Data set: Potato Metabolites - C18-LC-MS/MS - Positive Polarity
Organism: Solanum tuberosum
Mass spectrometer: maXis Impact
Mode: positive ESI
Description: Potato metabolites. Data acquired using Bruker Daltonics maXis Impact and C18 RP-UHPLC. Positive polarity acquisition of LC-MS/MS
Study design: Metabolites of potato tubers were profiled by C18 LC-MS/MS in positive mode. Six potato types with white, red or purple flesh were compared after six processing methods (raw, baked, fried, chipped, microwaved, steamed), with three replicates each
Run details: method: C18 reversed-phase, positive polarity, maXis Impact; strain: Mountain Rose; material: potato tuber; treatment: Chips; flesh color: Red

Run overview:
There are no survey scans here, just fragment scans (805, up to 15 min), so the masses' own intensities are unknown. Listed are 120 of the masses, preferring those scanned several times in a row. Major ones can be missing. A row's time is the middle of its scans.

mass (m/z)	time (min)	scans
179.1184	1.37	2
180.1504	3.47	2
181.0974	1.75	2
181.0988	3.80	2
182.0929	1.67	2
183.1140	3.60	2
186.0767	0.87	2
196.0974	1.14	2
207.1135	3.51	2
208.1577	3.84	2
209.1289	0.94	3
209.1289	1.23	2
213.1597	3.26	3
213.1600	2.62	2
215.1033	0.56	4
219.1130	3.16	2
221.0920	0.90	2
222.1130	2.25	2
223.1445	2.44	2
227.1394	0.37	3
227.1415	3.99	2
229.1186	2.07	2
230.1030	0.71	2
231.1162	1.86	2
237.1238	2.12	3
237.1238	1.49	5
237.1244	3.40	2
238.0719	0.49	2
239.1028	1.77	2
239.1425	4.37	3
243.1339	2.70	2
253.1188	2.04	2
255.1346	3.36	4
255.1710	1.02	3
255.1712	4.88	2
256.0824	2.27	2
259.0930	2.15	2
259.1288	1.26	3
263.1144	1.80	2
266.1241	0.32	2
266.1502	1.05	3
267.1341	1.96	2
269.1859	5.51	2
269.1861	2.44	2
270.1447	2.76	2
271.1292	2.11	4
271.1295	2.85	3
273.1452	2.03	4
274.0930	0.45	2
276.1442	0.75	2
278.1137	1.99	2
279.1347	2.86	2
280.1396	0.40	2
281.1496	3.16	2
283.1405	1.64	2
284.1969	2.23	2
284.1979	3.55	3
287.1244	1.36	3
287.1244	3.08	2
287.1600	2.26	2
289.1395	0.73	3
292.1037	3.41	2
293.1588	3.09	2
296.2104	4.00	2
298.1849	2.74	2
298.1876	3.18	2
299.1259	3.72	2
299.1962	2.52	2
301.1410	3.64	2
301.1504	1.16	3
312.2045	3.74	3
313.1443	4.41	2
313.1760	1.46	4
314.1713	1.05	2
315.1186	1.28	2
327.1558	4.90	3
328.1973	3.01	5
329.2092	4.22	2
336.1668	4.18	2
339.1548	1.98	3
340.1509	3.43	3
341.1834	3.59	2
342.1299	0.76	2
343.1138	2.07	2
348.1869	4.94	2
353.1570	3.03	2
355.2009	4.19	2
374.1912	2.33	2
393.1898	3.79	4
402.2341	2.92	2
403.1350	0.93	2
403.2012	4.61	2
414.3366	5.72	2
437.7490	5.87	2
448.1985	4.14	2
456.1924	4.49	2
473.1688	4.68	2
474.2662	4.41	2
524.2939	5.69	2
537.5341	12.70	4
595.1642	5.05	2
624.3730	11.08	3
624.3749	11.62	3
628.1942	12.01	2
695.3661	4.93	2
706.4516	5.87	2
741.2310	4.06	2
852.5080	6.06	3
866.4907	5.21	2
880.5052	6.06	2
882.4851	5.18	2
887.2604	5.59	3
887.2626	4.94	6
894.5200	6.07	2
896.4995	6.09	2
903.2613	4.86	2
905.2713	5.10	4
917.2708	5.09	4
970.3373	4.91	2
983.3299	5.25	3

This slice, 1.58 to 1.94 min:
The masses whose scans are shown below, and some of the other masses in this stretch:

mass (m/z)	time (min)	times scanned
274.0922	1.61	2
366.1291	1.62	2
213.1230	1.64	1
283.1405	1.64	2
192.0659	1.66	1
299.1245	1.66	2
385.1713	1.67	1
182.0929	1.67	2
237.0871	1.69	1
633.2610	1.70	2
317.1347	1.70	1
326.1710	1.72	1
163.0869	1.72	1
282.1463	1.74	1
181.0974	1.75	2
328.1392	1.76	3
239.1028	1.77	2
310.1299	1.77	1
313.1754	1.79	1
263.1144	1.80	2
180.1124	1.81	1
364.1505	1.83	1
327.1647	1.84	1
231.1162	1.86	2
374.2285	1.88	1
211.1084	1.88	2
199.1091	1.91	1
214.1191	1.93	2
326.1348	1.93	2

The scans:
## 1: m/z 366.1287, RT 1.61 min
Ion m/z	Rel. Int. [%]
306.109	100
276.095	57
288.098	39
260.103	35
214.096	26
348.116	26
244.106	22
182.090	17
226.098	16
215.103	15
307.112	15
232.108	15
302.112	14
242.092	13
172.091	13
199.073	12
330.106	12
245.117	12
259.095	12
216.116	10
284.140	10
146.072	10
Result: Ion C16H20N3O7+, likely [M+H]+ of C16H19N3O7; structure open.
Fragment ions: 348.116 C16H18N3O6+ loss of H2O; 330.106 C16H16N3O5+ loss of 2 H2O; 306.109 C14H16N3O5+ loss of C2H4O2; 302.112 C15H16N3O4+ loss of CH2O2 + H2O; 288.098 C14H14N3O4+ loss of C2H6O3; 276.095 C10H16N2O7+•; 260.103 C13H14N3O3+; 245.117 C15H17O3+; 244.106 C13H14N3O2+; 242.092 C13H12N3O2+; 232.108 C12H14N3O2+; 226.098 C13H12N3O+; 216.116 C14H16O2+•; 215.103 C9H15N2O4+; 214.096 C12H12N3O+; 199.073 C11H9N3O+•; 146.072 C8H8N3+

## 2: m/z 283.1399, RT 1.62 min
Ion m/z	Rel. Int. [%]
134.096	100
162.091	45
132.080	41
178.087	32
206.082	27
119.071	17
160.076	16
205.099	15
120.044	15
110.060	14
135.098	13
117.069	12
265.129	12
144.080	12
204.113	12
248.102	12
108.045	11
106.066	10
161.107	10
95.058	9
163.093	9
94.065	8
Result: Ion C12H19N4O4+, likely [M+H]+ of C12H18N4O4; structure open. Class: Carboxylic acids and derivatives.
Fragment ions: 265.129 C12H17N4O3+ loss of H2O; 248.102 C12H14N3O3+ loss of H2O + NH3; 206.082 C11H12NO3+ loss of CH7N3O; 205.099 C11H13N2O2+ loss of CH6N2O2; 204.113 C11H14N3O+ loss of CH5NO3; 178.087 C10H12NO2+; 162.091 C10H12NO+; 161.107 C10H13N2+; 160.076 C10H10NO+; 144.080 C10H10N+; 134.096 C9H12N+; 132.080 C9H10N+; 120.044 C7H6NO+; 119.071 C5H11O3+; 117.069 C9H9+; 110.060 C6H8NO+; 108.045 C6H6NO+; 106.066 C7H8N+; 94.065 C6H8N+

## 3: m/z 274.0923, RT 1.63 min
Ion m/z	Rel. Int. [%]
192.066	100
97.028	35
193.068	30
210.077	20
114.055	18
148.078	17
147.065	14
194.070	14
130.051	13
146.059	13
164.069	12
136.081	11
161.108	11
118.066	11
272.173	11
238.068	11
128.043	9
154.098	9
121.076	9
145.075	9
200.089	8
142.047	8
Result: Tentative composition C11H16NO7+. This scan alone may not settle the call.
Fragment ions: 210.077 C10H12NO4+ loss of CH2O2 + H2O; 192.066 C10H10NO3+; 164.069 C9H10NO2+; 147.065 C6H11O4+; 146.059 C9H8NO+; 130.051 C5H8NO3+; 118.066 C8H8N+; 114.055 C5H8NO2+; 97.028 C5H5O2+

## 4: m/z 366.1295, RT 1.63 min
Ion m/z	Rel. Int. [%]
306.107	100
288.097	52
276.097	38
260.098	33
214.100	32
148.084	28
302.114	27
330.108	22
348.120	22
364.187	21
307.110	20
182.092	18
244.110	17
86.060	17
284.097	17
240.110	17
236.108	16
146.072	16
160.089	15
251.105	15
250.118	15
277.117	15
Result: Ion C16H20N3O7+, likely [M+H]+ of C16H19N3O7; structure open. This scan alone may not settle the call.
Fragment ions: 348.120 C16H18N3O6+ loss of H2O; 330.108 C16H16N3O5+ loss of 2 H2O; 306.107 C14H16N3O5+ loss of C2H4O2; 302.114 C15H16N3O4+ loss of CH2O2 + H2O; 288.097 C14H14N3O4+ loss of C2H6O3; 277.117 C14H17N2O4+ loss of C2H3NO3; 276.097 C13H14N3O4+ loss of C3H6O3; 260.098 C10H16N2O6+•; 251.105 C15H13N3O+•; 250.118 C12H16N3O3+; 244.110 C15H16O3+•; 240.110 C11H16N2O4+•; 214.100 C14H14O2+•; 182.092 C8H12N3O2+; 160.089 C11H12O+•; 146.072 C10H10O+•; 86.060 C4H8NO+

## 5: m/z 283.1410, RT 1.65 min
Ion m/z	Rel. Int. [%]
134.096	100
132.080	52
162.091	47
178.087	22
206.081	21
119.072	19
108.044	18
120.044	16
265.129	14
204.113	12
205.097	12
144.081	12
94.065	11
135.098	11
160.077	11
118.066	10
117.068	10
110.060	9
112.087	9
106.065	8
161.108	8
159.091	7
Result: Ion C12H19N4O4+, likely [M+H]+ of C12H18N4O4; structure open. Class: Carboxylic acids and derivatives.
Fragment ions: 265.129 C12H17N4O3+ loss of H2O; 206.081 C11H12NO3+ loss of CH7N3O; 205.097 C11H13N2O2+ loss of CH6N2O2; 204.113 C11H14N3O+ loss of CH5NO3; 178.087 C10H12NO2+; 162.091 C10H12NO+; 161.108 C10H13N2+; 160.077 C10H10NO+; 159.091 C10H11N2+; 144.081 C10H10N+; 134.096 C9H12N+; 132.080 C9H10N+; 120.044 C7H6NO+; 119.072 C8H9N+•; 118.066 C8H8N+; 112.087 C5H10N3+; 110.060 C6H8NO+; 108.044 C6H6NO+; 106.065 C7H8N+; 94.065 C6H8N+

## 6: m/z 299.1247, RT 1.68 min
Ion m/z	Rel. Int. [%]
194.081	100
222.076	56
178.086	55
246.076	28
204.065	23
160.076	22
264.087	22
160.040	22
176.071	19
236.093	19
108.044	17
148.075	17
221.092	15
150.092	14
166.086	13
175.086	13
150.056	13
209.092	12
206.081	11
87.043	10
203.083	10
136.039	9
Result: Tentative composition C13H19N2O6+.
Fragment ions: 264.087 C13H14NO5+ loss of H2O + NH3; 246.076 C13H12NO4+ loss of 2 H2O + NH3; 236.093 C12H14NO4+ loss of CH5NO2; 222.076 C11H12NO4+ loss of C2H7NO2; 221.092 C11H13N2O3+ loss of C2H6O3; 209.092 C10H13N2O3+ loss of C3H6O3; 206.081 C11H12NO3+ loss of C2H7NO3; 204.065 C11H10NO3+; 203.083 C11H11N2O2+; 194.081 C10H12NO3+; 178.086 C10H12NO2+; 176.071 C10H10NO2+; 175.086 C10H11N2O+; 166.086 C9H12NO2+; 160.076 C10H10NO+; 160.040 C9H6NO2+; 150.092 C9H12NO+; 150.056 C8H8NO2+; 148.075 C9H10NO+; 136.039 C7H6NO2+; 108.044 C6H6NO+; 87.043 C4H7O2+

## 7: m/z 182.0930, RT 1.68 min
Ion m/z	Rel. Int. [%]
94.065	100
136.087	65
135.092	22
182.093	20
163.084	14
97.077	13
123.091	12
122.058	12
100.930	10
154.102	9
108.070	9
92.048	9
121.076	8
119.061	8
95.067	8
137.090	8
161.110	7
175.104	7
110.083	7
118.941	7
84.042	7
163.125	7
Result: Tentative composition C8H12N3O2+.
Fragment ions: 182.093 C8H12N3O2+ (precursor); 136.087 C7H10N3+ loss of CH2O2; 123.091 C7H11N2+ loss of CHNO2; 121.076 C7H9N2+ loss of CH3NO2; 119.061 C7H7N2+ loss of CH5NO2; 97.077 C5H9N2+ loss of C3H3NO2; 94.065 C6H8N+ loss of C2H4N2O2

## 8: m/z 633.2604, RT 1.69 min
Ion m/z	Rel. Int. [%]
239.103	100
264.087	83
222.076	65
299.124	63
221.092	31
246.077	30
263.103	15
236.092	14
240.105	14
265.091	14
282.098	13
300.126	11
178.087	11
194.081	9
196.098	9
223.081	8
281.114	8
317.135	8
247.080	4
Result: Tentative composition C26H41N4O14+.
Fragment ions: 317.135 C13H21N2O7+; 299.124 C13H19N2O6+; 282.098 C13H16NO6+; 281.114 C13H17N2O5+; 264.087 C13H14NO5+; 263.103 C13H15N2O4+; 246.077 C13H12NO4+; 239.103 C11H15N2O4+; 236.092 C12H14NO4+; 222.076 C11H12NO4+; 221.092 C11H13N2O3+; 196.098 C10H14NO3+; 194.081 C10H12NO3+; 178.087 C10H12NO2+

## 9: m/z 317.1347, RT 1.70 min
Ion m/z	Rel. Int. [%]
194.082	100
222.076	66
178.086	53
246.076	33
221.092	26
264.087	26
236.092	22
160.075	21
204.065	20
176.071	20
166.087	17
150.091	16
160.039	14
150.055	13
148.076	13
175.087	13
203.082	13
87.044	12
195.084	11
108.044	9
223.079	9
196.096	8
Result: Tentative composition C13H21N2O7+.
Fragment ions: 264.087 C13H14NO5+ loss of 2 H2O + NH3; 246.076 C13H12NO4+; 236.092 C12H14NO4+; 222.076 C11H12NO4+; 221.092 C11H13N2O3+; 204.065 C11H10NO3+; 203.082 C11H11N2O2+; 196.096 C10H14NO3+; 194.082 C10H12NO3+; 178.086 C10H12NO2+; 176.071 C10H10NO2+; 175.087 C10H11N2O+; 166.087 C9H12NO2+; 160.075 C10H10NO+; 160.039 C9H6NO2+; 150.091 C9H12NO+; 150.055 C8H8NO2+; 148.076 C9H10NO+; 108.044 C6H6NO+; 87.044 C4H7O2+

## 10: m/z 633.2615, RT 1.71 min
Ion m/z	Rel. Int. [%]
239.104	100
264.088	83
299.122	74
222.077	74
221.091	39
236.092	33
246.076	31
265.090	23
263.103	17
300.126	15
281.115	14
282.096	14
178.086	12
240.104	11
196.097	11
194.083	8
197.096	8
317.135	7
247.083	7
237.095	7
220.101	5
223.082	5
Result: Tentative composition C26H41N4O14+.
Fragment ions: 317.135 C13H21N2O7+; 299.122 C13H19N2O6+; 282.096 C13H16NO6+; 281.115 C13H17N2O5+; 264.088 C13H14NO5+; 263.103 C13H15N2O4+; 246.076 C13H12NO4+; 240.104 C15H14NO2+; 239.104 C11H15N2O4+; 236.092 C12H14NO4+; 222.077 C11H12NO4+; 221.091 C11H13N2O3+; 197.096 C14H13O+; 196.097 C10H14NO3+; 178.086 C10H12NO2+

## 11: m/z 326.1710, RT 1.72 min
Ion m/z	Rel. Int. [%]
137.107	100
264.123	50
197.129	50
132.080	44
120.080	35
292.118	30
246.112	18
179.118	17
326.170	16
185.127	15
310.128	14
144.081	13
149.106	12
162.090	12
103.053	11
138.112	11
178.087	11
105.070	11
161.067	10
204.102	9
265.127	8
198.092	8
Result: Neutral losses: C5H7NO3 to 197.129. Ranked ion formulas (unconfirmed): C15H24N3O5+, score 0.82. If right, neutral C15H23N3O5, [M+H]+. Under C15H24N3O5+: assigned ions: 264.123 C14H18NO4+, 246.112 C14H16NO3+, 204.102 C12H14NO2+, 198.092 C13H12NO+, 197.129 C10H17N2O2+, 185.127 C9H17N2O2+, 179.118 C10H15N2O+, 178.087 C10H12NO2+, 162.090 C10H12NO+, 144.081 C10H10N+, 137.107 C8H13N2+, 132.080 C9H10N+, 120.080 C8H10N+, 105.070 C8H9+. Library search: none.

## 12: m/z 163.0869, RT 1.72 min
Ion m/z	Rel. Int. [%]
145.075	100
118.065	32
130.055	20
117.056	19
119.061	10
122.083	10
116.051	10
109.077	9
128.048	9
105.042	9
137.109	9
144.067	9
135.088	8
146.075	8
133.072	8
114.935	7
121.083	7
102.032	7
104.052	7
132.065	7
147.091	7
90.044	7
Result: Ion C9H11N2O+, likely [M+H]+ of C9H10N2O; structure open.
Fragment ions: 145.075 C9H9N2+ loss of H2O; 128.048 C9H6N+ loss of H2O + NH3; 122.083 C7H10N2+•; 119.061 C7H7N2+ loss of C2H4O; 118.065 C8H8N+ loss of CH3NO; 117.056 C8H7N+•; 109.077 C6H9N2+ loss of C3H2O

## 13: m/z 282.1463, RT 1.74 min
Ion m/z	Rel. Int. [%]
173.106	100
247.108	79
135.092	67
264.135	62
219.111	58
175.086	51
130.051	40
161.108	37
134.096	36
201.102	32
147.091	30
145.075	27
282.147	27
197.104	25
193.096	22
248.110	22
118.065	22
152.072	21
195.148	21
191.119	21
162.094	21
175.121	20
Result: Neutral losses: H2O to 264.135, H2O + NH3 to 247.108. Ranked ion formulas (unconfirmed): C13H20N3O4+, score 0.54. If right, neutral C13H19N3O4, [M+H]+. Under C13H20N3O4+: fragments: 264.135 C13H18N3O3+, 247.108 C13H15N2O3+, 201.102 C12H13N2O+, 195.148 C11H19N2O+, 193.096 C10H13N2O2+, 191.119 C11H15N2O+, 175.121 C11H15N2+, 175.086 C10H11N2O+, 173.106 C11H13N2+, 161.108 C10H13N2+, 145.075 C9H9N2+, 134.096 C9H12N+, 130.051 C5H8NO3+, 118.065 C8H8N+. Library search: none.

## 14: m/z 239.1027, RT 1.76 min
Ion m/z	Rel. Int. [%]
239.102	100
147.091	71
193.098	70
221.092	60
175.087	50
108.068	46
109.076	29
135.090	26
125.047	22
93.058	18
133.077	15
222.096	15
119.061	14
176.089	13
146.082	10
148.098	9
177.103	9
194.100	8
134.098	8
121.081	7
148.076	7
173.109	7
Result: The ion is C11H15N2O4+. Class: Carboxylic acids and derivatives.
Fragment ions: 239.102 C11H15N2O4+ (precursor); 221.092 C11H13N2O3+ loss of H2O; 193.098 C10H13N2O2+ loss of CH2O2; 177.103 C10H13N2O+ loss of CH2O3; 175.087 C10H11N2O+ loss of CH2O2 + H2O; 148.098 C9H12N2+•; 148.076 C9H10NO+ loss of C2H5NO3; 146.082 C6H12NO3+ loss of C5H3NO; 133.077 C8H9N2+; 125.047 C6H7NO2+•; 119.061 C7H7N2+; 109.076 C6H9N2+; 108.068 C6H8N2+•; 93.058 C6H7N+•

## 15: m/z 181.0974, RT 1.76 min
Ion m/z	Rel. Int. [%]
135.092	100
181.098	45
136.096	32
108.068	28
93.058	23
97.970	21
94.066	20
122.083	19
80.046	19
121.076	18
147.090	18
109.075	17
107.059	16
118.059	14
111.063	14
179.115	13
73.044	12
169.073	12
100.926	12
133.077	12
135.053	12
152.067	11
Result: The ion is C9H13N2O2+.

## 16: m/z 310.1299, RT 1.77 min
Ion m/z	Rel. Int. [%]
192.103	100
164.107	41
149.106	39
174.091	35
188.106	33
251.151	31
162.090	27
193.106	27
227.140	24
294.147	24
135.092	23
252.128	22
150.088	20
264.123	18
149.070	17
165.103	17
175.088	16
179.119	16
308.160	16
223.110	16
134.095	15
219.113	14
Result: Tentative composition C15H20NO6+. This scan alone may not settle the call.

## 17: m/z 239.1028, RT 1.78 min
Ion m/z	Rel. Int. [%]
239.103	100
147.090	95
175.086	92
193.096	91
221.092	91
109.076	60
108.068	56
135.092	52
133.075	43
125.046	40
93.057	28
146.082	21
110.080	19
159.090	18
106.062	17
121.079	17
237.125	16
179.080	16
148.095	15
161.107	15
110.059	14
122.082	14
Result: Ion C11H15N2O4+, likely [M+H]+ of C11H14N2O4; structure open. Class: Carboxylic acids and derivatives.
Fragment ions: 239.103 C11H15N2O4+ (precursor); 221.092 C11H13N2O3+ loss of H2O; 193.096 C10H13N2O2+ loss of CH2O2; 179.080 C9H11N2O2+ loss of C2H4O2; 175.086 C10H11N2O+ loss of CH2O2 + H2O; 161.107 C10H13N2+ loss of CH2O4; 146.082 C6H12NO3+ loss of C5H3NO; 133.075 C8H9N2+; 125.046 C6H7NO2+•; 110.059 C6H8NO+; 109.076 C6H9N2+; 108.068 C6H8N2+•; 93.057 C6H7N+•

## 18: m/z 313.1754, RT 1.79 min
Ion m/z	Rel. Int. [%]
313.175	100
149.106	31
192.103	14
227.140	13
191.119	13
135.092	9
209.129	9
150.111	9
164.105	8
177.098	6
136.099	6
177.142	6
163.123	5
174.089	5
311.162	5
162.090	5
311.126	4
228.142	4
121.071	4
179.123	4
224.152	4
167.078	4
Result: Small ions: 163.123 C10H15N2+. Ranked ion formulas (unconfirmed): C15H25N2O5+, score 0.32. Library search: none.

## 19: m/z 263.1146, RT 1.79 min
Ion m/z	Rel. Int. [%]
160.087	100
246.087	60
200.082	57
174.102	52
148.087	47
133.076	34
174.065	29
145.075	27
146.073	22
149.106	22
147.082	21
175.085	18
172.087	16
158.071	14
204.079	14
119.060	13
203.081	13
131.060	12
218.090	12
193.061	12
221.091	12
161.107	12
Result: Tentative composition C12H15N4O3+.
Fragment ions: 246.087 C12H12N3O3+ loss of NH3; 221.091 C11H13N2O3+ loss of CH2N2; 203.081 C11H11N2O2+ loss of CH4N2O; 200.082 C11H10N3O+ loss of CH5NO2; 193.061 C9H9N2O3+ loss of C3H6N2; 174.102 C10H12N3+ loss of C2H3NO3; 174.065 C9H8N3O+ loss of C3H7NO2; 172.087 C10H10N3+ loss of C2H5NO3; 161.107 C10H13N2+; 160.087 C9H10N3+; 158.071 C9H8N3+; 149.106 C9H13N2+; 148.087 C8H10N3+; 146.073 C10H10O+•; 145.075 C9H9N2+; 133.076 C8H9N2+; 131.060 C8H7N2+; 119.060 C7H7N2+

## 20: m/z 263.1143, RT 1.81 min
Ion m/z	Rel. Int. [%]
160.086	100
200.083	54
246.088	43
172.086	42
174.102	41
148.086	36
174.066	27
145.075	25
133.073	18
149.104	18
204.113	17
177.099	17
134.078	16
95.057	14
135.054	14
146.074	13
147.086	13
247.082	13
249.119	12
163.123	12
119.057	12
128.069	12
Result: Tentative composition C12H15N4O3+.
Fragment ions: 247.082 C11H11N4O3+ loss of CH4; 246.088 C12H12N3O3+ loss of NH3; 204.113 C11H14N3O+ loss of CHNO2; 200.083 C11H10N3O+ loss of CH5NO2; 174.102 C10H12N3+ loss of C2H3NO3; 174.066 C9H8N3O+ loss of C3H7NO2; 172.086 C10H10N3+ loss of C2H5NO3; 163.123 C10H15N2+ loss of C2N2O3; 160.086 C9H10N3+; 148.086 C8H10N3+; 146.074 C10H10O+•; 145.075 C9H9N2+

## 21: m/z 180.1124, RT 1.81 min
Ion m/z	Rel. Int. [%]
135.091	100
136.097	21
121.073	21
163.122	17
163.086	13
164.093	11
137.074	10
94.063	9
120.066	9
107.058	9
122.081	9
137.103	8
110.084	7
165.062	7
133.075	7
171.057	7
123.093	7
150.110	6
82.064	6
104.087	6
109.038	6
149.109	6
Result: Tentative composition C9H14N3O+.
Fragment ions: 163.086 C9H11N2O+ loss of NH3; 133.075 C8H9N2+ loss of CH5NO; 123.093 C7H11N2+ loss of C2H3NO; 82.064 C5H8N+ loss of C4H6N2O

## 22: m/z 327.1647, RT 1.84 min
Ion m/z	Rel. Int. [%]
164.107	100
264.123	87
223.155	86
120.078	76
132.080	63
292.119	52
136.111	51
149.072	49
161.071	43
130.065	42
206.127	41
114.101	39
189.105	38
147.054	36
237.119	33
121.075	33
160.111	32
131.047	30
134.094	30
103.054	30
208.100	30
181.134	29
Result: Small ions: 136.111 C9H14N+, 130.065 C9H8N+, 103.054 C8H7+. Possible markers: 130.065 (indole methylene). No confident formula. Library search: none.

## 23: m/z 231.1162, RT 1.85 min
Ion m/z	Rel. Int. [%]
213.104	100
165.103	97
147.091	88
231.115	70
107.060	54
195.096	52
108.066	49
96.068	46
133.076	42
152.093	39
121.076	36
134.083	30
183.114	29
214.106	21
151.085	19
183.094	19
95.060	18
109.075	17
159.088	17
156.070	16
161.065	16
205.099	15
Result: Neutral losses: H2O to 213.104, 2 H2O to 195.096. Ranked ion formulas (unconfirmed): C10H19N2O2S+, score 0.68. Under C10H19N2O2S+: peaks explained: 213.104 C10H17N2OS+, 205.099 C8H17N2O2S+, 195.096 C10H15N2S+, 183.094 C9H15N2S+, 165.103 C9H13N2O+, 133.076 C8H9N2+, 121.076 C7H9N2+, 109.075 C6H9N2+, 107.060 C6H7N2+, 95.060 C5H7N2+. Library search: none.

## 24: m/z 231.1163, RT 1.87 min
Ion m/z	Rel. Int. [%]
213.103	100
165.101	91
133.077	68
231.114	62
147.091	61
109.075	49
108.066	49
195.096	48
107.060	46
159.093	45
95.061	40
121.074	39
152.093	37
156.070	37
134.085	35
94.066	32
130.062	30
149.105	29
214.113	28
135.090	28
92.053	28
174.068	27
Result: Neutral losses: 2 H2O to 195.096. Small ions: 95.061 C5H7N2+, 94.066 C6H8N+. No confident formula. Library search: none.

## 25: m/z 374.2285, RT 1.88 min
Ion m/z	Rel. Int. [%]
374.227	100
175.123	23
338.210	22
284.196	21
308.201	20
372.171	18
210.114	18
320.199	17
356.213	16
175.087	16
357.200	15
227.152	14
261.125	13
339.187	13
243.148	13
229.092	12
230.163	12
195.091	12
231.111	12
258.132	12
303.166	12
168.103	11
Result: Tentative composition C17H32N3O6+.
Fragment ions: 374.227 C17H32N3O6+ (precursor); 357.200 C17H29N2O6+ loss of NH3; 284.196 C14H26N3O3+ loss of C3H6O3; 258.132 C12H20NO5+; 243.148 C15H19N2O+; 210.114 C14H14N2+•; 195.091 C13H11N2+; 175.123 C11H15N2+; 175.087 C10H11N2O+; 168.103 C9H14NO2+

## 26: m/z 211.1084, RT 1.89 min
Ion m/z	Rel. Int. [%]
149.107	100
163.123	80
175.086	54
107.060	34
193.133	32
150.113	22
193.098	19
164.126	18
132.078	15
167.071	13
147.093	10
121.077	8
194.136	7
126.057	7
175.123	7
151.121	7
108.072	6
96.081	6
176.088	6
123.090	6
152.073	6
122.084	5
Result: Ion C10H15N2O3+, likely [M+H]+ of C10H14N2O3; structure open.
Fragment ions: 193.098 C10H13N2O2+ loss of H2O; 175.086 C10H11N2O+ loss of 2 H2O; 167.071 C9H11O3+ loss of CH4N2; 149.107 C9H13N2+ loss of CH2O3; 121.077 C7H9N2+ loss of C3H6O3; 107.060 C6H7N2+; 96.081 C6H10N+

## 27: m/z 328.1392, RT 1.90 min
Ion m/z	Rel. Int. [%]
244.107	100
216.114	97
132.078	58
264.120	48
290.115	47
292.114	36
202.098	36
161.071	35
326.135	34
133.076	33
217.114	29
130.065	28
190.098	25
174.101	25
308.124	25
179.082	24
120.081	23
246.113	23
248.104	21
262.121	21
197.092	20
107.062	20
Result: The ion is C15H22NO7+. This scan alone may not settle the call.

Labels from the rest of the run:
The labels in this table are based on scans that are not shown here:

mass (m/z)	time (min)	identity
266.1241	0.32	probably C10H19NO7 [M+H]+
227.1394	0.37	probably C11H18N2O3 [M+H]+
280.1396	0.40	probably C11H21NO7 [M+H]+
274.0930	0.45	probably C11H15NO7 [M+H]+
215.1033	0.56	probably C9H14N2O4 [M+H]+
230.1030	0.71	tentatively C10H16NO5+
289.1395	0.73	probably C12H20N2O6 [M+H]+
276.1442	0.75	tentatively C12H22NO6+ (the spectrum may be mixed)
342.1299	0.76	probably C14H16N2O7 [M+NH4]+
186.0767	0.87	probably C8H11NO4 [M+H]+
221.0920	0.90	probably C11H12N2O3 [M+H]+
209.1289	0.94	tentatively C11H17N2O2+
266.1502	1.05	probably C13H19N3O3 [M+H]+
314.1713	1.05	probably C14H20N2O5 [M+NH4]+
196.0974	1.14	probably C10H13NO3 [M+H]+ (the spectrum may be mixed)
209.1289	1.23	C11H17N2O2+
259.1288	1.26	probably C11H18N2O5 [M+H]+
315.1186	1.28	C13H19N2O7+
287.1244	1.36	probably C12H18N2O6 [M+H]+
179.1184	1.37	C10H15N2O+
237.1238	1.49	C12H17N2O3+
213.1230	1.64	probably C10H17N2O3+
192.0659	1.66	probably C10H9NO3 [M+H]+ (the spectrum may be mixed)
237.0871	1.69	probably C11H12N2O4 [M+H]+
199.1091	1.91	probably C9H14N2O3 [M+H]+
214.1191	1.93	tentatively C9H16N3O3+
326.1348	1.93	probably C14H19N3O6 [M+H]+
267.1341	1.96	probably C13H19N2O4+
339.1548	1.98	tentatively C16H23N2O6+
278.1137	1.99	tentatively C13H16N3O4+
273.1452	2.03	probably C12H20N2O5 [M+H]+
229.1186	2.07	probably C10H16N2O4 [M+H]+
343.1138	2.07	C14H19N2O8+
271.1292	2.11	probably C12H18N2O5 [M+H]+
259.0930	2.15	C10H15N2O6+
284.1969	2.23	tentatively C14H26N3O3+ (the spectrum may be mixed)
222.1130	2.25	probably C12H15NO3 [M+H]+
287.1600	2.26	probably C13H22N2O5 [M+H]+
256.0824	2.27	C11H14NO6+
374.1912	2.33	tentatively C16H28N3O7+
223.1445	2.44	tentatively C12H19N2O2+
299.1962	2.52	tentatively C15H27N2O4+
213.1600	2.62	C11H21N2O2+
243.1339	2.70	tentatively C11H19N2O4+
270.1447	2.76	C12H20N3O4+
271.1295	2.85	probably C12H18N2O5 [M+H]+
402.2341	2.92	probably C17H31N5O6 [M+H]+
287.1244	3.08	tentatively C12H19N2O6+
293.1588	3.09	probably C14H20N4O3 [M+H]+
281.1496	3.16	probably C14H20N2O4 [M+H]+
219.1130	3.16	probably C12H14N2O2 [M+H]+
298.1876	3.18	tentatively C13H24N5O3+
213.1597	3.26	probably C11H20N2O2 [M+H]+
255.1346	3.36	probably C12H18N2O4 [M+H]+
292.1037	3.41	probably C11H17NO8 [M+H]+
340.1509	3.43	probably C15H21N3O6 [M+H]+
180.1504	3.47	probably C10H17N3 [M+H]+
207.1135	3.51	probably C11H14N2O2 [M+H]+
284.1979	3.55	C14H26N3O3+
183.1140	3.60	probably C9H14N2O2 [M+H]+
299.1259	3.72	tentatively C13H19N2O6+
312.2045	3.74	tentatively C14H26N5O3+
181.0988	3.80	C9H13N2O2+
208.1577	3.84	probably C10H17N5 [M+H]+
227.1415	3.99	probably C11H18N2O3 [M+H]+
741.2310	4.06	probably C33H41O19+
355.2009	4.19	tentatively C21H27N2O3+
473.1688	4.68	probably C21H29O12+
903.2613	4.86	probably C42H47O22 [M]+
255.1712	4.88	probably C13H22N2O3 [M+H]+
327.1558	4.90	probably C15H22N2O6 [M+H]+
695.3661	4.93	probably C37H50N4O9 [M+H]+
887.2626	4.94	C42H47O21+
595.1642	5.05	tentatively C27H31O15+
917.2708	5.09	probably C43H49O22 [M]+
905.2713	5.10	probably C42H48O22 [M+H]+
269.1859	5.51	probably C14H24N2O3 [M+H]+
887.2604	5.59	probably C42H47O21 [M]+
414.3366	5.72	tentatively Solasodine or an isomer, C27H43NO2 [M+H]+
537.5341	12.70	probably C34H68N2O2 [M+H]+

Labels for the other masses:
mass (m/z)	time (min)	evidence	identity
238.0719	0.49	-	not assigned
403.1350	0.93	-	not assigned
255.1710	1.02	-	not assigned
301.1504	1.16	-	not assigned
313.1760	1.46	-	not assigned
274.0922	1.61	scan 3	tentatively C11H16NO7+
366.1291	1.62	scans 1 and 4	probably C16H19N3O7 [M+H]+
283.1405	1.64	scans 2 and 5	probably C12H18N4O4 [M+H]+
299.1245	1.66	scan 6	tentatively C13H19N2O6+
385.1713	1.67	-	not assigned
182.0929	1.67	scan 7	tentatively C8H12N3O2+
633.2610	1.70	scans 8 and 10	tentatively C26H41N4O14+
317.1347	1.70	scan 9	tentatively C13H21N2O7+
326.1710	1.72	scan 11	not assigned
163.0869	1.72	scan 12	probably C9H10N2O [M+H]+
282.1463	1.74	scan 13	not assigned
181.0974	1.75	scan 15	probably C9H13N2O2+
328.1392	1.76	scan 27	probably C15H22NO7+
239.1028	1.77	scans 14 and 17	probably C11H14N2O4 [M+H]+
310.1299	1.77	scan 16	tentatively C15H20NO6+
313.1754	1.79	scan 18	not assigned
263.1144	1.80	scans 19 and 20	tentatively C12H15N4O3+
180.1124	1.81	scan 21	tentatively C9H14N3O+
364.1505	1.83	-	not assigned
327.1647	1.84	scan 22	not assigned
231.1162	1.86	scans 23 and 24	not assigned
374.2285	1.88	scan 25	tentatively C17H32N3O6+
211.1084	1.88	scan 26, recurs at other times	probably C10H14N2O3 [M+H]+ (perhaps background, or a peak's tail)
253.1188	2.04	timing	probably [M+H-H2O]+ of the molecule that gives 271.1292 (C12H18N2O5)
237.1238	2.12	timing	probably [M+H-2H2O]+ of the molecule that gives 273.1452 (C12H20N2O5)
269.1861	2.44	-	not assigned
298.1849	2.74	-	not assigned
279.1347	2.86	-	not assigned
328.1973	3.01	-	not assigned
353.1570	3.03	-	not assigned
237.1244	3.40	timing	probably [M+H-H2O]+ of the molecule that gives 255.1346 (C12H18N2O4)
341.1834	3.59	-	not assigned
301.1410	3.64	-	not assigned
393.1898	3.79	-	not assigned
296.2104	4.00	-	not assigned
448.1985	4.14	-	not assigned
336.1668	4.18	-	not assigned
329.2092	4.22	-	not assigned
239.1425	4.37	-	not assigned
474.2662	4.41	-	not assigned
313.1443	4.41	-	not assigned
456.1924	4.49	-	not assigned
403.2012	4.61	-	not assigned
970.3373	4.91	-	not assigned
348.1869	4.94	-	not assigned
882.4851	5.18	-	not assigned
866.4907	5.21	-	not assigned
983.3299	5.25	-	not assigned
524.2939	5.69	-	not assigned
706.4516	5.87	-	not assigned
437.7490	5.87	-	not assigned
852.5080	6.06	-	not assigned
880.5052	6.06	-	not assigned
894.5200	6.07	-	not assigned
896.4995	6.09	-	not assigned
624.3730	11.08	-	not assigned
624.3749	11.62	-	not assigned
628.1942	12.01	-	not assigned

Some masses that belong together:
- At 2.03 min, 2 masses probably come from one molecule, C12H20N2O5: 273.1452 [M+H]+ and 237.1238 [M+H-2H2O]+.
- At 2.11 min, 2 masses probably come from one molecule, C12H18N2O5: 271.1292 [M+H]+ and 253.1188 [M+H-H2O]+.
- At 3.36 min, 2 masses probably come from one molecule, C12H18N2O4: 255.1346 [M+H]+ and 237.1244 [M+H-H2O]+.